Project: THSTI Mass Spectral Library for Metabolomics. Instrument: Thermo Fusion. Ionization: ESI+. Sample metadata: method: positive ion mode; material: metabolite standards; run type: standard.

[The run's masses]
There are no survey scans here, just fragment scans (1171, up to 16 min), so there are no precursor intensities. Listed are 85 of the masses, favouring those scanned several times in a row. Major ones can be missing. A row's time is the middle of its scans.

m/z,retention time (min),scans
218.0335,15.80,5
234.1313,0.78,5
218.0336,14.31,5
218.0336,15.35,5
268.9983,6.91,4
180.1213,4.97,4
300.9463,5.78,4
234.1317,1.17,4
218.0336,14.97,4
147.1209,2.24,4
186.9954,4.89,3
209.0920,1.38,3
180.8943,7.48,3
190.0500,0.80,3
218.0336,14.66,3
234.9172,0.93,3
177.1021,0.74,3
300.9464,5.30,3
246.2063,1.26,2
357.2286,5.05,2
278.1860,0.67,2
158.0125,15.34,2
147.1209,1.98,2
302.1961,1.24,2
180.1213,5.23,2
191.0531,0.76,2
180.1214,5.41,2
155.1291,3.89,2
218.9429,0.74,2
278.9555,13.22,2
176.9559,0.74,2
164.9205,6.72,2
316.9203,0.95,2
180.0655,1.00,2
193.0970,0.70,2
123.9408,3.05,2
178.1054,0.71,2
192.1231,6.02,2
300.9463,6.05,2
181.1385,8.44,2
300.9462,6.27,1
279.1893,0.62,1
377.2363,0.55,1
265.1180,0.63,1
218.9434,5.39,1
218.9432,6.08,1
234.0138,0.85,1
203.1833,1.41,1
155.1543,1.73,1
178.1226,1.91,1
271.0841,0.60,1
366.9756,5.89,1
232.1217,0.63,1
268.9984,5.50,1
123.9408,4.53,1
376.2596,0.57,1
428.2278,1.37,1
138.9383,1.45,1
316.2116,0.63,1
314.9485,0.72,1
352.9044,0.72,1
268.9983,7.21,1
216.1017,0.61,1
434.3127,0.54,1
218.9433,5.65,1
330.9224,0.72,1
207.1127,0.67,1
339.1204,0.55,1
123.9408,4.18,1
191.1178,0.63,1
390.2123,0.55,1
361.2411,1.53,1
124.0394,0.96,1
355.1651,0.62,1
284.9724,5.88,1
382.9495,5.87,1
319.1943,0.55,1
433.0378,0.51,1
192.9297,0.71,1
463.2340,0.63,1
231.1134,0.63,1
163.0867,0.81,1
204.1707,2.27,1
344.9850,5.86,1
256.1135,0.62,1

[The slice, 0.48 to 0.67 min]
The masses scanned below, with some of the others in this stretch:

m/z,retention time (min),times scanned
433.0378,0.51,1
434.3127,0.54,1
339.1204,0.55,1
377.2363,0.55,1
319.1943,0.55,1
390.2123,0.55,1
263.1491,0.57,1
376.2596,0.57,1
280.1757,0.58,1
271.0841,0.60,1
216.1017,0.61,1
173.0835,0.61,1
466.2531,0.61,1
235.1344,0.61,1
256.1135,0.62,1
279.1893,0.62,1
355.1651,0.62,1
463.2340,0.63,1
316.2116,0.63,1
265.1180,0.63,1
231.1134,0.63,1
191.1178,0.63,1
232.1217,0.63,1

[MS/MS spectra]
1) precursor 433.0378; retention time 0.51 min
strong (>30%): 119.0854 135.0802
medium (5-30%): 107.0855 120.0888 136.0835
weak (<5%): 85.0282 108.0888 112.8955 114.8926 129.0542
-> Fragments with one fitting formula: 135.0802 C9H11O+, 119.0854 C9H11+, 107.0855 C8H11+. No confident formula. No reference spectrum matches.

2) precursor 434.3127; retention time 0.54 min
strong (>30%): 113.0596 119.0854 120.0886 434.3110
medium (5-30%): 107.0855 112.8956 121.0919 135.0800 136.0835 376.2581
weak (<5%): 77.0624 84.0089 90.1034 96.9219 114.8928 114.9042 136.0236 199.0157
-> Ion formula probably C23H40N5O3+. Another ion of the same compound would help confirm this. (p = 0.51).
Peaks: 434.3110: C23H40N5O3+ precursor | 376.2581: C21H34N3O3+ loss of C2H6N2 | 135.0800: C9H11O+ | 119.0854: C9H11+ | 113.0596: C6H9O2+ | 107.0855: C8H11+

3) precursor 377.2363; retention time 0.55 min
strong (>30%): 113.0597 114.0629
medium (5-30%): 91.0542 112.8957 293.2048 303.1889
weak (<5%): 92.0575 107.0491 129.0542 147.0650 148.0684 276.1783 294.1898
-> Fragments with one fitting formula: 113.0597 C6H9O2+, 91.0542 C7H7+. No confident formula. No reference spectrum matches.

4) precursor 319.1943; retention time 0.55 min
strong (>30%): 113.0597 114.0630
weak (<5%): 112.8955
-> Ion formula probably C15H28NO6+. The selected precursor is its M+1 isotope peak. (p = 0.52)

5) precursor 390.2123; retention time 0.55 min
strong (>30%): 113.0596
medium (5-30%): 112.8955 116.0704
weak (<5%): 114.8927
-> Ion formula probably C18H32NO8+. (p = 0.82).
Possible structures for C18H28O8 [M+NH4]+ (probability): C=C(C)C(=O)OCCOC(=O)CCC(=O)OCCOC(=O)C(C)(C)CC, p=20% | other, p=80%
Peaks: 116.0704: C5H10NO2+ | 113.0596: C6H9O2+

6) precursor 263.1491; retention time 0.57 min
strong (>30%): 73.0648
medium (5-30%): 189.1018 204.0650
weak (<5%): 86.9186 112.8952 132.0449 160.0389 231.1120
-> C12H23O6+; most likely C12H22O6 as [M+H]+. No structure assigned. (p = 0.87).
Possible structures for C12H22O6 [M+H]+ (probability): Etoglucid, C(COCCOCC1CO1)OCCOCC1CO1, p=32% | other, p=68%
Peaks: 73.0648: C4H9O+ loss of C8H14O5

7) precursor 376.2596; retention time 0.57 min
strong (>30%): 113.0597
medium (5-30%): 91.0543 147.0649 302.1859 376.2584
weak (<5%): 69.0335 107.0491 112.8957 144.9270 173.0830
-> Ion formula probably C21H34N3O3+. (p = 0.51).
Peaks: 376.2584: C21H34N3O3+ precursor | 302.1859: C17H24N3O2+ loss of C4H10O | 113.0597: C6H9O2+ | 91.0543: C7H7+

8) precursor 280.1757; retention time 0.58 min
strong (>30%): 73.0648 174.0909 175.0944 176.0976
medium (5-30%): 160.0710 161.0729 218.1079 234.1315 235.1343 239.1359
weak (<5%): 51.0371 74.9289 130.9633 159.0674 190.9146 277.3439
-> Comes out with scan 6, and the two masses fit one molecule, C12H22O6, as [M+H]+ there and [M+NH4]+ here. The ion is then C12H26NO6+.

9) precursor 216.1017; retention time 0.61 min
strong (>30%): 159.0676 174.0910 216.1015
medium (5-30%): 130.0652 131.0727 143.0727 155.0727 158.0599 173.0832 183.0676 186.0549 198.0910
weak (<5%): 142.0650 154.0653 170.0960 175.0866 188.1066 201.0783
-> C13H14NO2+; most likely C13H13NO2 as [M+H]+. No structure assigned. (p = 0.95).
Peaks: 216.1015: C13H14NO2+ precursor | 198.0910: C13H12NO+ loss of H2O | 186.0549: C11H8NO2+ loss of C2H6 | 183.0676: C12H9NO+• | 174.0910: C11H12NO+ loss of C2H2O | 173.0832: C11H11NO+• | 170.0960: C12H12N+ loss of CH2O2 | 159.0676: C10H9NO+• | 158.0599: C10H8NO+ loss of C3H6O | 155.0727: C11H9N+• | 154.0653: C11H8N+ loss of C2H6O2 | 143.0727: C10H9N+• | 142.0650: C10H8N+ loss of C3H6O2 | 130.0652: C9H8N+ loss of C4H6O2

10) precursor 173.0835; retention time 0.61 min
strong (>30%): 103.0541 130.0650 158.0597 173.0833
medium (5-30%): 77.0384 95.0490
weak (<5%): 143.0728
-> Fragments with one fitting formula: 130.0650 C9H8N+, 103.0541 C8H7+. No confident formula. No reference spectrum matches.

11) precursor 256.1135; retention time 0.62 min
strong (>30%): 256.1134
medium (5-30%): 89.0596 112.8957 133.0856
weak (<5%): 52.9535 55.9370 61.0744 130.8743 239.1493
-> Fragments with one fitting formula: 133.0856 C6H13O3+, 89.0596 C4H9O2+. No confident formula. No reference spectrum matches.

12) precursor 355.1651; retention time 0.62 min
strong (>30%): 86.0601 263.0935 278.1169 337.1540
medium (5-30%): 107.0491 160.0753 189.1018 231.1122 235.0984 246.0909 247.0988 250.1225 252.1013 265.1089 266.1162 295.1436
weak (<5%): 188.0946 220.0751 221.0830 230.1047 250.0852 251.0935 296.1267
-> C20H23N2O4+; most likely C20H22N2O4 as [M+H]+. No structure assigned. (p = 0.97).
Peaks: 337.1540: C20H21N2O3+ loss of H2O | 295.1436: C18H19N2O2+ loss of C2H4O2 | 278.1169: C18H16NO2+ loss of C2H7NO2 | 263.0935: C17H13NO2+• | 252.1013: C16H14NO2+ loss of C4H9NO2 | 250.1225: C17H16NO+ loss of C3H7NO3 | 250.0852: C16H12NO2+ loss of C4H11NO2 | 247.0988: C17H13NO+• | 246.0909: C17H12NO+ | 231.1122: C13H15N2O2+ loss of C7H8O2 | 220.0751: C15H10NO+ loss of C5H13NO3 | 189.1018: C11H13N2O+ loss of C9H10O3 | 160.0753: C10H10NO+ loss of C10H13NO3 | 107.0491: C7H7O+ | 86.0601: C4H8NO+

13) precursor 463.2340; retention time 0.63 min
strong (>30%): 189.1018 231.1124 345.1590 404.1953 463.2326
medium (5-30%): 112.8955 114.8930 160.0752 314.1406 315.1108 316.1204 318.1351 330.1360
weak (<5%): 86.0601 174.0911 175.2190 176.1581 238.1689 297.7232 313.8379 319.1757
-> Tentatively COc1ccc2[nH]c(-c3[nH]c4ccc(OC)cc4c3CCNC(C)=O)c(CCNC(C)=O)c2c1 or a related isomer (C26H30N4O4, [M+H]+). (p = 0.51).
Possible structures for C26H30N4O4 [M+H]+ (probability): COc1ccc2[nH]c(-c3[nH]c4ccc(OC)cc4c3CCNC(C)=O)c(CCNC(C)=O)c2c1, p=31% | other, p=69%
Peaks: 463.2326: C26H31N4O4+ precursor | 404.1953: C24H26N3O3+ loss of C2H5NO | 345.1590: C22H21N2O2+ loss of C4H10N2O2 | 231.1124: C13H15N2O2+ | 189.1018: C11H13N2O+ | 174.0911: C11H12NO+ | 160.0752: C10H10NO+ | 86.0601: C4H8NO+

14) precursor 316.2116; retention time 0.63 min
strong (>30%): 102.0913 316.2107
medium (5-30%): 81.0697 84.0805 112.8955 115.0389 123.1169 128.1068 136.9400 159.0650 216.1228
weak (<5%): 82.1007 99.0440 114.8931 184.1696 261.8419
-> C16H30NO5+; most likely C16H29NO5 as [M+H]+. No structure assigned. (p = 0.87).
Possible structures for C16H29NO5 [M+H]+ (probability): COC(=O)CCC(=O)OCCN1C(C)(C)CC(O)CC1(C)C, p=11% | CC1(C)CC(OC(=O)CCCC(=O)O)CC(C)(C)N1CCO (in silico), p=3% | COC(=O)CCC(=O)OC1CC(C)(C)N(CCO)C(C)(C)C1 (in silico), p=3% | other, p=83%
Peaks: 316.2107: C16H30NO5+ precursor | 216.1228: C10H18NO4+ loss of C6H12O | 159.0650: C7H11O4+ loss of C9H19NO | 128.1068: C7H14NO+ loss of C9H16O4 | 123.1169: C9H15+ loss of C7H15NO5 | 115.0389: C5H7O3+ | 102.0913: C5H12NO+ | 84.0805: C5H10N+ | 81.0697: C6H9+

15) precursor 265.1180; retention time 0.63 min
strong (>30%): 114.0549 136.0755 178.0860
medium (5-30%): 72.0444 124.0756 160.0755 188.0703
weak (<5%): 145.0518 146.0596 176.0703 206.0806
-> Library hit: N-gamma-Acetyl-N-2-formyl-5-methoxykynurenamine; C13H16N2O4; [M+H]+; COc1ccc(NC=O)c(C(=O)CCNC(C)=O)c1. Stereochemistry is not determined.
Peaks: 206.0806: C11H12NO3+ from *CCC(=O)c1cc(OC)ccc1NC=O | 188.0703: C11H10NO2+ loss of C2H7NO2 | 178.0860: C10H12NO2+ loss of C3H5NO2 | 176.0703: C10H10NO2+ loss of C3H7NO2 | 160.0755: C10H10NO+ loss of C3H7NO3 | 146.0596: C9H8NO+ loss of C4H9NO3 | 136.0755: C8H10NO+ loss of C5H7NO3 | 124.0756: C7H10NO+ loss of C6H7NO3 | 114.0549: C5H8NO2+ from *C(=O)CCNC(C)=O | 72.0444: C3H6NO+ loss of C10H11NO3

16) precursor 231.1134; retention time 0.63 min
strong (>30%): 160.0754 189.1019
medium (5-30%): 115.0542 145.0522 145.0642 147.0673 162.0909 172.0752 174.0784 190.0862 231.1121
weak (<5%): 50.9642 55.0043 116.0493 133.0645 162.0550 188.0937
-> Ion formula probably C13H15N2O2+. This spectrum alone may not be enough to confirm it. (p = 0.65).
Peaks: 231.1121: C13H15N2O2+ precursor | 190.0862: C11H12NO2+ loss of C2H3N | 189.1019: C11H13N2O+ loss of C2H2O | 172.0752: C11H10NO+ loss of C2H5NO | 162.0909: C10H12NO+ loss of C3H3NO | 162.0550: C9H8NO2+ loss of C4H7N | 160.0754: C10H10NO+ loss of C3H5NO | 147.0673: C9H9NO+• | 145.0642: C10H9O+ loss of C3H6N2O | 133.0645: C9H9O+ loss of C4H6N2O | 116.0493: C8H6N+ loss of C5H9NO2 | 115.0542: C9H7+ loss of C4H8N2O2

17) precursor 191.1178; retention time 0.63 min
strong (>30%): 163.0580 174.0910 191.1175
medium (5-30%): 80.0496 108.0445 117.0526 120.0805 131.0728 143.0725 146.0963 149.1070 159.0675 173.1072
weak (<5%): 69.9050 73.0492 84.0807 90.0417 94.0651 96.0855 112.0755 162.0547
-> C11H15N2O+; most likely C11H14N2O as [M+H]+. No structure assigned. (p = 0.79).
Peaks: 191.1175: C11H15N2O+ precursor | 174.0910: C11H12NO+ loss of NH3 | 173.1072: C11H13N2+ loss of H2O | 159.0675: C10H9NO+• | 149.1070: C9H13N2+ loss of C2H2O | 146.0963: C10H12N+ loss of CH3NO | 131.0728: C9H9N+• | 120.0805: C8H10N+ loss of C3H5NO | 112.0755: C6H10NO+ loss of C5H5N | 108.0445: C6H6NO+ loss of C5H9N | 94.0651: C6H8N+ loss of C5H7NO | 84.0807: C5H10N+ loss of C6H5NO | 80.0496: C5H6N+ loss of C6H9NO

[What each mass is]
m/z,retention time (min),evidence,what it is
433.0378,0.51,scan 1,unassigned
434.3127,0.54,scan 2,tentatively C23H40N5O3+
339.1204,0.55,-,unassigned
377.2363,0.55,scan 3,unassigned
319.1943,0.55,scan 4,perhaps an isotope peak of C15H28NO6+
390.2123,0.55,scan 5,tentatively C18H32NO8+
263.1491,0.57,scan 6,probably C12H22O6 [M+H]+
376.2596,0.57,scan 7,tentatively C21H34N3O3+
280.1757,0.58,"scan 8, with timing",probably [M+NH4]+ of the molecule that gives 263.1491 (C12H22O6)
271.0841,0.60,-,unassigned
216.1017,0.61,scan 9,probably C13H13NO2 [M+H]+
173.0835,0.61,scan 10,unassigned
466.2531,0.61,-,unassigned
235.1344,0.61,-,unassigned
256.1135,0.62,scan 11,unassigned
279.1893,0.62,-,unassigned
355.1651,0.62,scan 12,probably C20H22N2O4 [M+H]+
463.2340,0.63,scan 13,"tentatively COc1ccc2[nH]c(-c3[nH]c4ccc(OC)cc4c3CCNC(C)=O)c(CCNC(C)=O)c2c1 or an isomer, C26H30N4O4 [M+H]+"
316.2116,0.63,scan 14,probably C16H29NO5 [M+H]+
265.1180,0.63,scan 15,"putatively N-gamma-Acetyl-N-2-formyl-5-methoxykynurenamine, C13H16N2O4 [M+H]+"
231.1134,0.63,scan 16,tentatively C13H15N2O2+
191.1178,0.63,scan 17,probably C11H14N2O [M+H]+
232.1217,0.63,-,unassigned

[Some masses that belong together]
- At 0.57 min, 2 masses probably come from one molecule, C12H22O6: 263.1491 [M+H]+ and 280.1757 [M+NH4]+.